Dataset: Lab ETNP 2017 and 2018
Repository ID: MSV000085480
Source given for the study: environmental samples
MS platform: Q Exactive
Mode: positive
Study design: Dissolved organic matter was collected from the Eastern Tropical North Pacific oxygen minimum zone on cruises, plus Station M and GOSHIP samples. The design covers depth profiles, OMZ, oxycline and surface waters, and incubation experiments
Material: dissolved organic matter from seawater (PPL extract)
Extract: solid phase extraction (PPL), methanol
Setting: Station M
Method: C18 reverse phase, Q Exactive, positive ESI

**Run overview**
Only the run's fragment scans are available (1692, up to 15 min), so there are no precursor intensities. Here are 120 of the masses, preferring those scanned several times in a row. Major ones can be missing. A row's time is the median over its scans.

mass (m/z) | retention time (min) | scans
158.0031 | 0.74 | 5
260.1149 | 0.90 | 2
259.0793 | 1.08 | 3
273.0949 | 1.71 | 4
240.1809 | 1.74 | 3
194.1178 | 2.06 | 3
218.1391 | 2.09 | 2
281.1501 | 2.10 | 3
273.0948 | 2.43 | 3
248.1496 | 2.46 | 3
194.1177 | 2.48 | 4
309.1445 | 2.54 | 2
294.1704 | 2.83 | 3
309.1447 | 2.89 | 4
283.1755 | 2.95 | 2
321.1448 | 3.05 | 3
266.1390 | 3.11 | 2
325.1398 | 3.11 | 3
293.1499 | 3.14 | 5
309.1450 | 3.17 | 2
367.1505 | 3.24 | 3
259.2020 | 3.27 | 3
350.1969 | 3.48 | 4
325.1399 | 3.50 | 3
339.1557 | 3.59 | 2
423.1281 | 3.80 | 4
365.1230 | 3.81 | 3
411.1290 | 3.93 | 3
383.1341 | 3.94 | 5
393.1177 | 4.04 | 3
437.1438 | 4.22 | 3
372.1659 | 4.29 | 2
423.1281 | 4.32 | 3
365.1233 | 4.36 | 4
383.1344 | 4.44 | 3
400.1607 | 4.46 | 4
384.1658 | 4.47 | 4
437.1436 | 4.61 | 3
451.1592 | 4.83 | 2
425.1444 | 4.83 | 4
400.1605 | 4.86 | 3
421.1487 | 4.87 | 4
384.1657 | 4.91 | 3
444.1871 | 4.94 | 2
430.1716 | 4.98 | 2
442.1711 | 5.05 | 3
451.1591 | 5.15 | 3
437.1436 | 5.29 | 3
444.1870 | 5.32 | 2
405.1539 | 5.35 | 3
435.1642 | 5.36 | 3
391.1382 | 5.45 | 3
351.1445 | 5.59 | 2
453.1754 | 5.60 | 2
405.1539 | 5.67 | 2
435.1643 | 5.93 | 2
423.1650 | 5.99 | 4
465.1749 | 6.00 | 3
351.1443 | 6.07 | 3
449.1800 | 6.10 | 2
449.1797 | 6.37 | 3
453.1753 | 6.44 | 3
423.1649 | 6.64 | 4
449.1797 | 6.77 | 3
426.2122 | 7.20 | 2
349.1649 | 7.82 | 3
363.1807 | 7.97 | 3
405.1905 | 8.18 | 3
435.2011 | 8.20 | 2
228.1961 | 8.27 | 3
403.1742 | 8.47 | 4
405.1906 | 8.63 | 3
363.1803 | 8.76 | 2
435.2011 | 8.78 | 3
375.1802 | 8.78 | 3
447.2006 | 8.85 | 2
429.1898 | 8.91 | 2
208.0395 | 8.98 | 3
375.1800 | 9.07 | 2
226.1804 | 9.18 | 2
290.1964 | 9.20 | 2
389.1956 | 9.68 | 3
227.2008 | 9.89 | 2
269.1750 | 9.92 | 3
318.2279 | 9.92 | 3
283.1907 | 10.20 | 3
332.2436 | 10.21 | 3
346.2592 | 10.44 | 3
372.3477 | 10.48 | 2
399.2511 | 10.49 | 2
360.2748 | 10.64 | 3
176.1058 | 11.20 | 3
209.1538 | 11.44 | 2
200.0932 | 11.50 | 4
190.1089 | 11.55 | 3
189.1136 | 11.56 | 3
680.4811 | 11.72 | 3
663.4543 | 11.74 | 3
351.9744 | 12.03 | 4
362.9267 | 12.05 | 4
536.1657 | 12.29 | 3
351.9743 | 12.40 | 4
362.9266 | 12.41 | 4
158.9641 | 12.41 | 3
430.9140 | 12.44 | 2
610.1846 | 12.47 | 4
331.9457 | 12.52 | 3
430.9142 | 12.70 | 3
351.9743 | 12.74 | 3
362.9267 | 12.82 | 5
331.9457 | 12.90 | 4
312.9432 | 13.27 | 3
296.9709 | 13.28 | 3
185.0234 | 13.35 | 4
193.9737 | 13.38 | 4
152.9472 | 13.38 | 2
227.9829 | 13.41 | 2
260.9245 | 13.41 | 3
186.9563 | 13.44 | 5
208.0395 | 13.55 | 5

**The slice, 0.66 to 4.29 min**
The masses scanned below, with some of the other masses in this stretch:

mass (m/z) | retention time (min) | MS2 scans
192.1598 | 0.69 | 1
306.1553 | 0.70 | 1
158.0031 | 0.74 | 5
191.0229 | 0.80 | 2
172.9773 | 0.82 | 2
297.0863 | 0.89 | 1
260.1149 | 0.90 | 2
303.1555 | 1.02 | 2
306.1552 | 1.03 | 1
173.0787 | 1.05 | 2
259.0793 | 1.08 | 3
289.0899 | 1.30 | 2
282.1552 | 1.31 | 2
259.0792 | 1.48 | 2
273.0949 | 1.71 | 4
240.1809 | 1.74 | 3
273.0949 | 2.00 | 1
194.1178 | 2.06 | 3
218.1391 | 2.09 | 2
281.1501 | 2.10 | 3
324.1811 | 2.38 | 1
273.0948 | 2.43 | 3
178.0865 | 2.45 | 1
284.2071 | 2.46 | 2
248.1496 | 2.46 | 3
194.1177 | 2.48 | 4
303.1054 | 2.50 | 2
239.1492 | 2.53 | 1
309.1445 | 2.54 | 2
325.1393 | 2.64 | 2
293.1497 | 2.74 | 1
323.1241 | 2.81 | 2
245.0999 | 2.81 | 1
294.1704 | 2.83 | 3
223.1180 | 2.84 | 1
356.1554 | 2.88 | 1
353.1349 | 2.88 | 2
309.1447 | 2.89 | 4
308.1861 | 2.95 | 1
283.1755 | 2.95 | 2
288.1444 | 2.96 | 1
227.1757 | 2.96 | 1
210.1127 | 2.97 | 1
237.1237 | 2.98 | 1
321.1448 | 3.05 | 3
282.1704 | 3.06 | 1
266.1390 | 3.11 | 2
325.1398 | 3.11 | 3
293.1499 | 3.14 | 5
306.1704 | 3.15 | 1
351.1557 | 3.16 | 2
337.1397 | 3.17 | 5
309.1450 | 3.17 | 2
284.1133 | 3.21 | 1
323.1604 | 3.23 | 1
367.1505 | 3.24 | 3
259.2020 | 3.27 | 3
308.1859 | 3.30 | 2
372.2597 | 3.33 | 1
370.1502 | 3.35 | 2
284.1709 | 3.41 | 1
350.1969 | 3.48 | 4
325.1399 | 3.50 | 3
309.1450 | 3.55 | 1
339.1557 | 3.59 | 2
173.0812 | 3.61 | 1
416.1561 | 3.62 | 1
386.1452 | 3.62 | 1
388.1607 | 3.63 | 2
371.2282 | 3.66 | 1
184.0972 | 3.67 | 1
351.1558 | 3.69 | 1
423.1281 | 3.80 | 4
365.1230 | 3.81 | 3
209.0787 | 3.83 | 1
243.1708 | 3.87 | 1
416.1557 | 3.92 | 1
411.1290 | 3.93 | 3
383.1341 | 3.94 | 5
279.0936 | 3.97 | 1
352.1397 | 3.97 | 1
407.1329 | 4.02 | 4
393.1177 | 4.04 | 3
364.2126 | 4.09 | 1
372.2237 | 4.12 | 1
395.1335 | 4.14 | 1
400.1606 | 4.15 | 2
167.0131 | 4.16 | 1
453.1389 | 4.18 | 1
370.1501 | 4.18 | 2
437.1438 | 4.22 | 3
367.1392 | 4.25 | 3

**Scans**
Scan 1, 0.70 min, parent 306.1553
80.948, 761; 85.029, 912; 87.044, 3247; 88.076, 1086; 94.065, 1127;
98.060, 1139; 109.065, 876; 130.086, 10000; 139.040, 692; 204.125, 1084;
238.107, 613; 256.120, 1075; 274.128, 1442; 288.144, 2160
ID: Composition C13H24NO7+; not identified further.
Peaks: 85.029: C4H5O2+; 87.044: C4H7O2+; 88.076: C4H10NO+; 94.065: C6H8N+; 98.060: C5H8NO+; 109.065: C7H9O+; 130.086: C6H12NO2+; 139.040: C7H7O3+; 238.107: C12H16NO4+; 274.128: C12H20NO6+ (loss of CH4O); 288.144: C13H22NO6+ (loss of H2O)

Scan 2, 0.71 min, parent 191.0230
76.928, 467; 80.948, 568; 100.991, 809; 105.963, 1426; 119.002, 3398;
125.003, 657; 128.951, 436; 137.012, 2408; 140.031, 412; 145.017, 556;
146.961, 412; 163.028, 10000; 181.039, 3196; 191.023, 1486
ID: Reads as metal adduct ion.

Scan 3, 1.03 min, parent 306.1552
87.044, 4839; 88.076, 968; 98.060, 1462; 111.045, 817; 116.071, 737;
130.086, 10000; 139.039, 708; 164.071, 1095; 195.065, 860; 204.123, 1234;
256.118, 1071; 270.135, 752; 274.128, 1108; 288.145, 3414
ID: Composition C13H24NO7+; not identified further.
Peaks: 87.044: C4H7O2+; 88.076: C4H10NO+; 98.060: C5H8NO+; 111.045: C6H7O2+; 116.071: C5H10NO2+; 130.086: C6H12NO2+; 139.039: C7H7O3+; 164.071: C9H10NO2+; 195.065: C10H11O4+; 204.123: C9H18NO4+; 256.118: C12H18NO5+; 270.135: C13H20NO5+ (loss of 2 H2O); 274.128: C12H20NO6+ (loss of CH4O); 288.145: C13H22NO6+ (loss of H2O)

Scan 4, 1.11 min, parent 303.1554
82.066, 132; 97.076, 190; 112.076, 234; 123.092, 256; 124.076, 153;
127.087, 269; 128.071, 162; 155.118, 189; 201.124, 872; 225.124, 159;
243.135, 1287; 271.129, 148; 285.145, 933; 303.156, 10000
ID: C13H23N2O6+; most likely C13H22N2O6 as [M+H]+. No structure assigned.
Peaks: 82.066: C5H8N+; 97.076: C5H9N2+; 112.076: C6H10NO+; 123.092: C7H11N2+; 124.076: C7H10NO+; 127.087: C6H11N2O+; 128.071: C6H10NO2+; 155.118: C8H15N2O+; 201.124: C9H17N2O3+; 225.124: C11H17N2O3+ (loss of C2H6O3); 243.135: C11H19N2O4+ (loss of C2H4O2); 271.129: C12H19N2O5+ (loss of CH4O); 285.145: C13H21N2O5+ (loss of H2O); 303.156: C13H23N2O6+ precursor

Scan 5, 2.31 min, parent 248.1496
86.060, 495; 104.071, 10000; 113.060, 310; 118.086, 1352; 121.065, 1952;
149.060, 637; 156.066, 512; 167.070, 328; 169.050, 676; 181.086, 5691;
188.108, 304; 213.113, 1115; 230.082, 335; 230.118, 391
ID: Composition C11H22NO5+; not identified further.
Peaks: 121.065: C8H9O+; 149.060: C9H9O2+; 181.086: C10H13O3+; 213.113: C11H17O4+ (loss of H2O + NH3)

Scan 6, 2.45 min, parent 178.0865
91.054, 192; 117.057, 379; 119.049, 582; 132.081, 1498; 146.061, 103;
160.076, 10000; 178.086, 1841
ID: Composition C10H12NO2+; not identified further. Class: Indoles and derivatives.
Peaks: 119.049: C8H7O+ (loss of C2H5NO); 132.081: C9H10N+ (loss of CH2O2); 160.076: C10H10NO+ (loss of H2O); 178.086: C10H12NO2+ precursor

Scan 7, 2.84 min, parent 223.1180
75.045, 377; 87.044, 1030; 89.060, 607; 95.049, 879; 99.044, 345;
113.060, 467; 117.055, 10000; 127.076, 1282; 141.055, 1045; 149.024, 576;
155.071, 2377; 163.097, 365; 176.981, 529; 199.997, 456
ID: C9H19O6+; most likely C9H18O6 as [M+H]+. No structure assigned.
Peaks: 87.044: C4H7O2+; 89.060: C4H9O2+; 95.049: C6H7O+; 113.060: C6H9O2+; 117.055: C5H9O3+; 127.076: C7H11O2+; 141.055: C7H9O3+; 155.071: C8H11O3+

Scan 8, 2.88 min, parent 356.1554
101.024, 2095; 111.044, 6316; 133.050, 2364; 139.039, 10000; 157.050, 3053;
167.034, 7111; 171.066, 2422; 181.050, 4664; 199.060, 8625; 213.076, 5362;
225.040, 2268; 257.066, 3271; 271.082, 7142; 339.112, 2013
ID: Best ion formula, uncertain: C13H26NO10+. Another ion of the same compound would help confirm this.
Peaks: 101.024: C4H5O3+; 111.044: C6H7O2+; 133.050: C5H9O4+; 139.039: C7H7O3+; 157.050: C7H9O4+; 167.034: C8H7O4+; 171.066: C8H11O4+; 181.050: C9H9O4+; 213.076: C10H13O5+; 225.040: C10H9O6+; 257.066: C11H13O7+; 271.082: C12H15O7+

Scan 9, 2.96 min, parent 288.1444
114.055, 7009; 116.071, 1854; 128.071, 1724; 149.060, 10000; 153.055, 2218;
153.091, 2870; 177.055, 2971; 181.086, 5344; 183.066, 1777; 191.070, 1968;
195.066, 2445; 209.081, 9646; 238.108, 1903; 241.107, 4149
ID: C13H22NO6+; most likely C13H21NO6 as [M+H]+. No structure assigned.
Peaks: 114.055: C5H8NO2+; 116.071: C5H10NO2+; 128.071: C6H10NO2+; 149.060: C9H9O2+; 153.055: C8H9O3+; 153.091: C9H13O2+; 177.055: C10H9O3+; 181.086: C10H13O3+; 183.066: C9H11O4+; 191.070: C11H11O3+; 195.066: C10H11O4+; 209.081: C11H13O4+; 238.108: C12H16NO4+; 241.107: C12H17O5+ (loss of CH5NO)

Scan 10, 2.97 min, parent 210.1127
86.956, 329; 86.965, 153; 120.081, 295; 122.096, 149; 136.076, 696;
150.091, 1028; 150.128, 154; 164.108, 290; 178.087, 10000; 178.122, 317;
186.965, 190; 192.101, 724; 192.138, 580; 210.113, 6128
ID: C11H16NO3+; most likely C11H15NO3 as [M+H]+. No structure assigned.
Peaks: 136.076: C8H10NO+ (loss of C3H6O2); 150.091: C9H12NO+ (loss of C2H4O2); 178.087: C10H12NO2+ (loss of CH4O); 192.101: C11H14NO2+ (loss of H2O); 210.113: C11H16NO3+ precursor

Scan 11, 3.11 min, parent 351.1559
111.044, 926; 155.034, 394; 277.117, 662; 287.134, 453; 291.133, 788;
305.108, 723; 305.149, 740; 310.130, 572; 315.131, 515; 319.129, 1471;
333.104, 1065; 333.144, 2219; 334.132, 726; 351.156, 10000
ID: Composition C17H23N2O6+; not identified further.
Candidates, with the chance of each: COCCNC(=O)c1c(-c2ccc(OC)c(OC)c2)noc1C(C)O as [M+H]+, p=13%; COc1cc(C(CC(=O)O)c2n(C)c(C)c(C)[n+]2O)cc(OC)c1O as [M]+, p=3%; not listed, p=84%
Peaks: 111.044: C6H7O2+; 155.034: C7H7O4+; 305.149: C16H21N2O4+ (loss of CH2O2); 310.130: C15H20NO6+ (loss of C2H3N); 319.129: C16H19N2O5+ (loss of CH4O); 333.144: C17H21N2O5+ (loss of H2O); 351.156: C17H23N2O6+ precursor

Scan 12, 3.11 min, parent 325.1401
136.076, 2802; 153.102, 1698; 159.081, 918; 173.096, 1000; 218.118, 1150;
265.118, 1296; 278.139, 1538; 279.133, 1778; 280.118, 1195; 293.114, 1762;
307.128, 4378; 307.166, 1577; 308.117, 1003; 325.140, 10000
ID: Composition C15H21N2O6+; not identified further.
Peaks: 136.076: C8H10NO+; 153.102: C8H13N2O+; 159.081: C11H11O+; 173.096: C12H13O+; 218.118: C13H16NO2+; 265.118: C13H17N2O4+ (loss of C2H4O2); 279.133: C14H19N2O4+ (loss of CH2O2); 280.118: C14H18NO5+ (loss of CH3NO); 293.114: C14H17N2O5+ (loss of CH4O); 307.128: C15H19N2O5+ (loss of H2O); 325.140: C15H21N2O6+ precursor

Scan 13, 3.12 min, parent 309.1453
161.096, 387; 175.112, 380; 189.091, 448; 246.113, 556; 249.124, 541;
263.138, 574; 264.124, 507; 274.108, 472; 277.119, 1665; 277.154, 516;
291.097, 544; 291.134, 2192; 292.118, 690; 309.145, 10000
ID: Composition C15H21N2O5+; not identified further.
Peaks: 161.096: C11H13O+; 175.112: C12H15O+; 189.091: C12H13O2+; 246.113: C14H16NO3+ (loss of CH5NO2); 249.124: C13H17N2O3+ (loss of C2H4O2); 264.124: C14H18NO4+ (loss of CH3NO); 274.108: C15H16NO4+ (loss of H2O + NH3); 277.119: C14H17N2O4+ (loss of CH4O); 291.134: C15H19N2O4+ (loss of H2O); 292.118: C15H18NO5+ (loss of NH3); 309.145: C15H21N2O5+ precursor

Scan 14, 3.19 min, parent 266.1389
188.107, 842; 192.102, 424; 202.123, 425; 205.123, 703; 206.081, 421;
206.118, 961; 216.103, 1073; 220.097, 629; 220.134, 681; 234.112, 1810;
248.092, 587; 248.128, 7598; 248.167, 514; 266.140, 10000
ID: Composition C14H20NO4+; not identified further.
Peaks: 188.107: C12H14NO+ (loss of C2H6O3); 192.102: C11H14NO2+ (loss of C3H6O2); 202.123: C13H16NO+ (loss of CH2O2 + H2O); 205.123: C13H17O2+ (loss of CH3NO2); 206.081: C11H12NO3+ (loss of C3H8O); 206.118: C12H16NO2+ (loss of C2H4O2); 216.103: C13H14NO2+; 220.097: C12H14NO3+ (loss of C2H6O); 220.134: C13H18NO2+ (loss of CH2O2); 234.112: C13H16NO3+ (loss of CH4O); 248.128: C14H18NO3+ (loss of H2O); 266.140: C14H20NO4+ precursor

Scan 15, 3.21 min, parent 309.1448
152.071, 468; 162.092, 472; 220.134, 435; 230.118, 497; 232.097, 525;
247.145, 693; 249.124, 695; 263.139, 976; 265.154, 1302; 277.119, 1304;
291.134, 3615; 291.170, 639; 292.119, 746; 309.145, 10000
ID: Composition C15H21N2O5+; not identified further.
Peaks: 152.071: C8H10NO2+; 162.092: C10H12NO+; 220.134: C13H18NO2+ (loss of C2H3NO3); 230.118: C14H16NO2+ (loss of CH5NO3); 232.097: C13H14NO3+ (loss of C2H7NO2); 247.145: C14H19N2O2+ (loss of CH2O3); 249.124: C13H17N2O3+ (loss of C2H4O2); 263.139: C14H19N2O3+ (loss of CH2O2); 277.119: C14H17N2O4+ (loss of CH4O); 291.134: C15H19N2O4+ (loss of H2O); 292.119: C15H18NO5+ (loss of NH3); 309.145: C15H21N2O5+ precursor

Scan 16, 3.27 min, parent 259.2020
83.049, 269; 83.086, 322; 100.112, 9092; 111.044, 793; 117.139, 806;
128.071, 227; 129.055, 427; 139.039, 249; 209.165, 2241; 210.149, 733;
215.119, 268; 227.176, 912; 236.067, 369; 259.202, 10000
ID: C13H27N2O3+; most likely C13H26N2O3 as [M+H]+. No structure assigned. Class: Fatty Acyls.
Candidates for C13H26N2O3 [M+H]+, with the chance of each: methyl 6-(6-aminohexylamino)-6-oxohexanoate, COC(=O)CCCCC(=O)NCCCCCCN, p=45%; 7-(6-aminohexylamino)-7-oxoheptanoic acid, NCCCCCCNC(=O)CCCCCC(=O)O, p=18%; not listed, p=37%
Peaks: 100.112: C6H14N+; 111.044: C6H7O2+; 117.139: C6H17N2+; 129.055: C6H9O3+; 209.165: C12H21N2O+; 210.149: C12H20NO2+; 227.176: C12H23N2O2+ (loss of CH4O); 259.202: C13H27N2O3+ precursor

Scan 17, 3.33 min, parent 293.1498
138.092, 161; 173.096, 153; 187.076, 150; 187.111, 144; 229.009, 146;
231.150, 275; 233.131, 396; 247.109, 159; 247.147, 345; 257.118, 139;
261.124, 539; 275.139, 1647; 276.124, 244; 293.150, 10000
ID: Composition C15H21N2O4+; not identified further.
Peaks: 138.092: C8H12NO+; 173.096: C12H13O+; 187.076: C12H11O2+; 187.111: C13H15O+; 231.150: C14H19N2O+ (loss of CH2O3); 261.124: C14H17N2O3+ (loss of CH4O); 275.139: C15H19N2O3+ (loss of H2O); 276.124: C15H18NO4+ (loss of NH3); 293.150: C15H21N2O4+ precursor

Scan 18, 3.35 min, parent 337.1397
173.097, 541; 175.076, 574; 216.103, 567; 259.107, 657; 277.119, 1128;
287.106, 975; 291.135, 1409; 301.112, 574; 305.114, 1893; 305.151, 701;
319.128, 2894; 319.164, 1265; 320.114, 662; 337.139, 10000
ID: Best ion formula, uncertain: C16H21N2O6+.
Peaks: 173.097: C12H13O+; 175.076: C11H11O2+; 216.103: C13H14NO2+; 277.119: C14H17N2O4+ (loss of C2H4O2); 291.135: C15H19N2O4+ (loss of CH2O2); 305.114: C15H17N2O5+ (loss of CH4O); 319.128: C16H19N2O5+ (loss of H2O); 320.114: C16H18NO6+ (loss of NH3); 337.139: C16H21N2O6+ precursor

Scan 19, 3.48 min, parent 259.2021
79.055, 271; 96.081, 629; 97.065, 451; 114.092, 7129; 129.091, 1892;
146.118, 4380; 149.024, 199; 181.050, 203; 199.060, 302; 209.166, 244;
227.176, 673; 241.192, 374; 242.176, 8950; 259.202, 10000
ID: C13H27N2O3+; most likely C13H26N2O3 as [M+H]+. No structure assigned. Class: Fatty Acyls.
Candidates for C13H26N2O3 [M+H]+, with the chance of each: methyl 6-(6-aminohexanoylamino)hexanoate, COC(=O)CCCCCNC(=O)CCCCCN (in silico), p=21%; not listed, p=79%
Peaks: 96.081: C6H10N+; 97.065: C6H9O+; 114.092: C6H12NO+; 129.091: C7H13O2+; 146.118: C7H16NO2+; 227.176: C12H23N2O2+ (loss of CH4O); 241.192: C13H25N2O2+ (loss of H2O); 242.176: C13H24NO3+ (loss of NH3); 259.202: C13H27N2O3+ precursor

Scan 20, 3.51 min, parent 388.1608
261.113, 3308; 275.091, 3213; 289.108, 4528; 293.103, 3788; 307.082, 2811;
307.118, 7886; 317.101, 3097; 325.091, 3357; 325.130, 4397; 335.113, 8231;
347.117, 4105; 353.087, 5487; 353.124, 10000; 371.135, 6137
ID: C17H26NO9+; most likely C17H22O9 as [M+NH4]+. No structure assigned.
Peaks: 261.113: C15H17O4+; 275.091: C15H15O5+; 289.108: C16H17O5+; 293.103: C15H17O6+; 307.082: C15H15O7+; 307.118: C16H19O6+; 317.101: C17H17O6+; 325.091: C15H17O8+; 325.130: C16H21O7+ (loss of CH5NO2); 335.113: C17H19O7+ (loss of 2 H2O + NH3); 353.124: C17H21O8+ (loss of H2O + NH3); 371.135: C17H23O9+ (loss of NH3)

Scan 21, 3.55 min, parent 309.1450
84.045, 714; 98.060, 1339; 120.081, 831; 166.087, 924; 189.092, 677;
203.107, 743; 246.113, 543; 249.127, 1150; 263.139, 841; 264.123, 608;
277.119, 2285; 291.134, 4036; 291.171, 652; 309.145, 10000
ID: Composition C15H21N2O5+; not identified further.
Peaks: 84.045: C4H6NO+; 98.060: C5H8NO+; 120.081: C8H10N+; 166.087: C9H12NO2+; 189.092: C12H13O2+; 203.107: C13H15O2+; 246.113: C14H16NO3+ (loss of CH5NO2); 263.139: C14H19N2O3+ (loss of CH2O2); 264.123: C14H18NO4+ (loss of CH3NO); 277.119: C14H17N2O4+ (loss of CH4O); 291.134: C15H19N2O4+ (loss of H2O); 309.145: C15H21N2O5+ precursor

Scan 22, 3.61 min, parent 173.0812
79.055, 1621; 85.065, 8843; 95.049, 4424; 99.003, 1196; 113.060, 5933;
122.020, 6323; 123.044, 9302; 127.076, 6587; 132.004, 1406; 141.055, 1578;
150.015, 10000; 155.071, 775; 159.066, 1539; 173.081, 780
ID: C8H13O4+; most likely C8H12O4 as [M+H]+. No structure assigned.
Peaks: 79.055: C6H7+ (loss of C2H6O4); 85.065: C5H9O+ (loss of C3H4O3); 95.049: C6H7O+ (loss of C2H6O3); 113.060: C6H9O2+ (loss of C2H4O2); 123.044: C7H7O2+; 127.076: C7H11O2+ (loss of CH2O2); 141.055: C7H9O3+ (loss of CH4O); 155.071: C8H11O3+ (loss of H2O); 159.066: C7H11O4+ (loss of CH2); 173.081: C8H13O4+ precursor

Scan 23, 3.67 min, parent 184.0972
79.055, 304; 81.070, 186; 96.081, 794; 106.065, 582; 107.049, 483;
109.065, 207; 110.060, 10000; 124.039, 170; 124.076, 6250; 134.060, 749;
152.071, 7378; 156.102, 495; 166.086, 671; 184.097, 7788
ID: C9H14NO3+; most likely C9H13NO3 as [M+H]+. No structure assigned.
Peaks: 96.081: C6H10N+ (loss of C3H4O3); 106.065: C7H8N+ (loss of C2H6O3); 107.049: C7H7O+ (loss of C2H7NO2); 110.060: C6H8NO+ (loss of C3H6O2); 124.076: C7H10NO+ (loss of C2H4O2); 134.060: C8H8NO+; 152.071: C8H10NO2+ (loss of CH4O); 156.102: C8H14NO2+ (loss of CO); 166.086: C9H12NO2+ (loss of H2O); 184.097: C9H14NO3+ precursor

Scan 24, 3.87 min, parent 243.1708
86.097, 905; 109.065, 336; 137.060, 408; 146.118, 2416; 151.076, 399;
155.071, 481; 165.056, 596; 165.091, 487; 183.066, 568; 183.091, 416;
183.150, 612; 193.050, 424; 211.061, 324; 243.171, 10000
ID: C12H23N2O3+; most likely C12H22N2O3 as [M+H]+. No structure assigned. Class: Carboxylic acids and derivatives.
Peaks: 86.097: C5H12N+; 109.065: C7H9O+; 146.118: C7H16NO2+ (loss of C5H7NO); 151.076: C9H11O2+; 155.071: C8H11O3+ (loss of C4H12N2); 165.091: C10H13O2+; 183.150: C10H19N2O+ (loss of C2H4O2); 243.171: C12H23N2O3+ precursor

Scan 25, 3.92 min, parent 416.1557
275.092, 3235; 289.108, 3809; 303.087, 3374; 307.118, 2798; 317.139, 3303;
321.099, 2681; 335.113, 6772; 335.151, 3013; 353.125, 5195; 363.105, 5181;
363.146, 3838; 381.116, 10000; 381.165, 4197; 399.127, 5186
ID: C18H26NO10+; most likely C18H22O10 as [M+NH4]+. No structure assigned.

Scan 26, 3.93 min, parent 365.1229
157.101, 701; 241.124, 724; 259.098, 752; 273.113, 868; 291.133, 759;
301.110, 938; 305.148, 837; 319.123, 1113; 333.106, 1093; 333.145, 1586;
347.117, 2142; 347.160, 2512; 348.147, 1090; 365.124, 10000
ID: Probably not a sample metabolite as such: calcium adduct ion, CaC16H25N2O3S+.

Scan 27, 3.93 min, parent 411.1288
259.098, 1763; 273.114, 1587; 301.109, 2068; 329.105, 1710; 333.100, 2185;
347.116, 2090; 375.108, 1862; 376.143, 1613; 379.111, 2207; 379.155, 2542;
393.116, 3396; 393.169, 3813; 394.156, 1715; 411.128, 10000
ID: Best ion formula, uncertain: C19H23O10+. This scan alone may not settle the call.

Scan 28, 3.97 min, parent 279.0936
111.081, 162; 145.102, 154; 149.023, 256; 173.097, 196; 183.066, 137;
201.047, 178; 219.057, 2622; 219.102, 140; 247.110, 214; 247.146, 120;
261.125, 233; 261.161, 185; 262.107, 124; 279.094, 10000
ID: Best ion formula, uncertain: C18H16OP+. This scan alone may not settle the call.

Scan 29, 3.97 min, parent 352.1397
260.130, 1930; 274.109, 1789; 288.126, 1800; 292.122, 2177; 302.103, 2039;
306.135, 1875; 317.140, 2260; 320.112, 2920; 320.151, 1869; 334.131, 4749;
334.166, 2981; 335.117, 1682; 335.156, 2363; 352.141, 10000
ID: Best ion formula, uncertain: C17H22NO7+.

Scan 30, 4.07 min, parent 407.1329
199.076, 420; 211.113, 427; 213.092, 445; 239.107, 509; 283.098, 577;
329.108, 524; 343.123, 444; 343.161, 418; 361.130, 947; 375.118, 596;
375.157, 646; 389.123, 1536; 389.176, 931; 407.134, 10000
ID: Best ion formula, uncertain: C20H23O9+. This scan alone may not settle the call.

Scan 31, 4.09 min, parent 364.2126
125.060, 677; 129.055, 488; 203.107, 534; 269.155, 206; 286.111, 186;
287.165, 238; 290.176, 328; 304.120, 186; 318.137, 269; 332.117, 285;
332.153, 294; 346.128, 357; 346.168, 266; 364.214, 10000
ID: Composition C20H30NO5+; not identified further.

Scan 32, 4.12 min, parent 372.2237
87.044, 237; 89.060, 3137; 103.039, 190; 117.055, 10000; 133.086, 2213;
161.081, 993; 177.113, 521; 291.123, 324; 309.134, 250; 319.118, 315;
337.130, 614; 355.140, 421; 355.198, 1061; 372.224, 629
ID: Tentatively COC(=O)COCCOCCOCCOCCOCCOCCO or a related isomer (C15H30O9, [M+NH4]+). Class: Carboxylic acids and derivatives.
Candidates for C15H30O9 [M+NH4]+, with the chance of each: COC(=O)COCCOCCOCCOCCOCCOCCO, p=17%; O=C(O)CCOCCOCCOCCOCCOCCOCCO, p=4%; not listed, p=79%
Peaks: 89.060: C4H9O2+; 117.055: C5H9O3+; 133.086: C6H13O3+; 161.081: C7H13O4+; 177.113: C8H17O4+; 355.198: C15H31O9+ (loss of NH3); 372.224: C15H34NO9+ precursor

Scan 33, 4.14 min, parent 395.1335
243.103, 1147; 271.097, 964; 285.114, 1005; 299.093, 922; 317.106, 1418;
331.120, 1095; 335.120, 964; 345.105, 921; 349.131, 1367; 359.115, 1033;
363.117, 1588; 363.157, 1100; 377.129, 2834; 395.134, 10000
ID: C19H23O9+; most likely C19H22O9 as [M+H]+. No structure assigned.

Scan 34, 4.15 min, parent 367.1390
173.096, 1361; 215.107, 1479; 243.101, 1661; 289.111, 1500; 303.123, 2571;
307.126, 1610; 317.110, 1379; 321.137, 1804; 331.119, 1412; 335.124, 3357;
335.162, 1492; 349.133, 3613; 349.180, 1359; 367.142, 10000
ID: Losses from the precursor: 2 H2O to 331.119, CH2O2 + H2O to 303.123. Formula: undetermined. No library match.

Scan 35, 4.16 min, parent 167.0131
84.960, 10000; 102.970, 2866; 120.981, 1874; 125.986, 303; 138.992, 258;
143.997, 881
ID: Reads as inorganic or metal-containing ion.

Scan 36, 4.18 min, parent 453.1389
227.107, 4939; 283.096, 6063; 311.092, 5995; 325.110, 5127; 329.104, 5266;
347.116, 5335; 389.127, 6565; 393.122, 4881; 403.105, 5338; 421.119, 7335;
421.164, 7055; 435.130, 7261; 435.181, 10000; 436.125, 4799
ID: Best ion formula, uncertain: C21H25O11+.

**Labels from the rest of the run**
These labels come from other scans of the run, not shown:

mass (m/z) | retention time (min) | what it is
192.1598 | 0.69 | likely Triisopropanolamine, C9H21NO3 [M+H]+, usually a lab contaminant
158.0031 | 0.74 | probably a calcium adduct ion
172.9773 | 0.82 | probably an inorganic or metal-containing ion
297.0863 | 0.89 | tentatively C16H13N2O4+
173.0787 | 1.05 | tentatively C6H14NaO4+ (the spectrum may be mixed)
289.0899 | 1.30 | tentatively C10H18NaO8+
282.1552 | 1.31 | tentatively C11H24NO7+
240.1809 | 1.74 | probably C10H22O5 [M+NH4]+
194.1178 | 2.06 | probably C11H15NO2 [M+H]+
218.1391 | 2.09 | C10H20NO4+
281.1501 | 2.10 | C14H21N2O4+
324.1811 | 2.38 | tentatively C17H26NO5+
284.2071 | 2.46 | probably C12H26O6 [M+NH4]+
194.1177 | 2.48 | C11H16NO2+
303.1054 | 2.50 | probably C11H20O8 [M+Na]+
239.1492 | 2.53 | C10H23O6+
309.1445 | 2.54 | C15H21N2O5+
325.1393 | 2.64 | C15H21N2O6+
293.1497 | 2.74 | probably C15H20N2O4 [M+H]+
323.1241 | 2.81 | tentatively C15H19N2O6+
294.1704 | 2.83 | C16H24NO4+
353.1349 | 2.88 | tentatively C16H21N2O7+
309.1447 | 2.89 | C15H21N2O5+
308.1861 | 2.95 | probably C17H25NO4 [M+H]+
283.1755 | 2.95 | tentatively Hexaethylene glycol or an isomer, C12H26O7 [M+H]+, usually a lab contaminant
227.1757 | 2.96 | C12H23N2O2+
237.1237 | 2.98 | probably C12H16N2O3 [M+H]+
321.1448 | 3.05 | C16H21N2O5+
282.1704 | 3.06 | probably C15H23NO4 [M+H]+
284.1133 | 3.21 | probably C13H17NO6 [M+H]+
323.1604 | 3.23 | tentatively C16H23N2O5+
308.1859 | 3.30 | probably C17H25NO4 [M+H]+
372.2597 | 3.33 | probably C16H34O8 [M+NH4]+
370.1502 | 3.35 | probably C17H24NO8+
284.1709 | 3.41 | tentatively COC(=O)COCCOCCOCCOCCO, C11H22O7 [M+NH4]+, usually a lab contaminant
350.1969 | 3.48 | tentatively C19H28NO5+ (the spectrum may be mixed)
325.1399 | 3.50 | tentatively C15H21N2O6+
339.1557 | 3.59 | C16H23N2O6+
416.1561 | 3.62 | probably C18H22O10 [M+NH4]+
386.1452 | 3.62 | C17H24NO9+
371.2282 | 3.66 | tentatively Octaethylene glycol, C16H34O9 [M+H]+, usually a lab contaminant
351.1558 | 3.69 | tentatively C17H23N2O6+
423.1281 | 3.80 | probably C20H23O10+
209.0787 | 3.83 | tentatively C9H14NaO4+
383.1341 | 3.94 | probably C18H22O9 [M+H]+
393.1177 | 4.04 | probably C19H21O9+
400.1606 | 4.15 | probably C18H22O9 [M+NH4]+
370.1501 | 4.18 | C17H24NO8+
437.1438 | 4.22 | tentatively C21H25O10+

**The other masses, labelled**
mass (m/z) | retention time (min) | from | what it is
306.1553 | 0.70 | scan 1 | C13H24NO7+
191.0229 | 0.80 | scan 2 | probably a metal adduct ion
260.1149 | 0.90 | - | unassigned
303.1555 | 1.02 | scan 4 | probably C13H22N2O6 [M+H]+
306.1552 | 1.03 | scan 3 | C13H24NO7+
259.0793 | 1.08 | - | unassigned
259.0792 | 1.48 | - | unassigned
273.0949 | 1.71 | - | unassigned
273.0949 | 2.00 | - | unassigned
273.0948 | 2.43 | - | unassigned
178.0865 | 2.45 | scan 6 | C10H12NO2+
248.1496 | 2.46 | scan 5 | C11H22NO5+
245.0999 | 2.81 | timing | probably [M+Na]+ of the molecule that gives 223.1180 (C9H18O6)
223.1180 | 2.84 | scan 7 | probably C9H18O6 [M+H]+
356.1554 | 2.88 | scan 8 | tentatively C13H26NO10+
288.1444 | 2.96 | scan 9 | probably C13H21NO6 [M+H]+
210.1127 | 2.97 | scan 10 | probably C11H15NO3 [M+H]+
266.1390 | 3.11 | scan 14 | C14H20NO4+
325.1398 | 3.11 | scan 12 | C15H21N2O6+
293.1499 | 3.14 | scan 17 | C15H21N2O4+
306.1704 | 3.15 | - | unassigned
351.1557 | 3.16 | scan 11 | C17H23N2O6+
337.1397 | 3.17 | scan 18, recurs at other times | tentatively C16H21N2O6+ (perhaps background, or a peak's tail)
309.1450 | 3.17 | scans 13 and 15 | C15H21N2O5+
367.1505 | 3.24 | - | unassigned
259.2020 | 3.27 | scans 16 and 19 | probably C13H26N2O3 [M+H]+
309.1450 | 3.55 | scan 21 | C15H21N2O5+
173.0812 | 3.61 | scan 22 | probably C8H12O4 [M+H]+
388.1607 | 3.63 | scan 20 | probably C17H22O9 [M+NH4]+
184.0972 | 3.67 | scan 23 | probably C9H13NO3 [M+H]+
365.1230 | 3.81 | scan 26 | probably a calcium adduct ion
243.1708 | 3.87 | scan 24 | probably C12H22N2O3 [M+H]+
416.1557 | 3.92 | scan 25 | probably C18H22O10 [M+NH4]+
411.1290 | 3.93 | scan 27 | tentatively C19H23O10+
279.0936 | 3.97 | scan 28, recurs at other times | tentatively C18H16OP+ (perhaps background, or a peak's tail)
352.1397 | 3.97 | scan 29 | tentatively C17H22NO7+
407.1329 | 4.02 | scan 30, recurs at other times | tentatively C20H23O9+ (perhaps background, or a peak's tail)
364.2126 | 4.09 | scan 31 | probably C20H30NO5+
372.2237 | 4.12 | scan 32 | tentatively COC(=O)COCCOCCOCCOCCOCCOCCO or an isomer, C15H30O9 [M+NH4]+, usually a lab contaminant
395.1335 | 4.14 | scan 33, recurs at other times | probably C19H22O9 [M+H]+ (perhaps background, or a peak's tail)
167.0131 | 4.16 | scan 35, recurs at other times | probably an inorganic or metal-containing ion (perhaps background, or a peak's tail)
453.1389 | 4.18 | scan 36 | tentatively C21H25O11+
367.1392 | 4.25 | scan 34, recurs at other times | unassigned (perhaps background, or a peak's tail)

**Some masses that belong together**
- At 2.84 min, 2 masses probably come from one molecule, C9H18O6: 223.1180 [M+H]+ and 245.0999 [M+Na]+.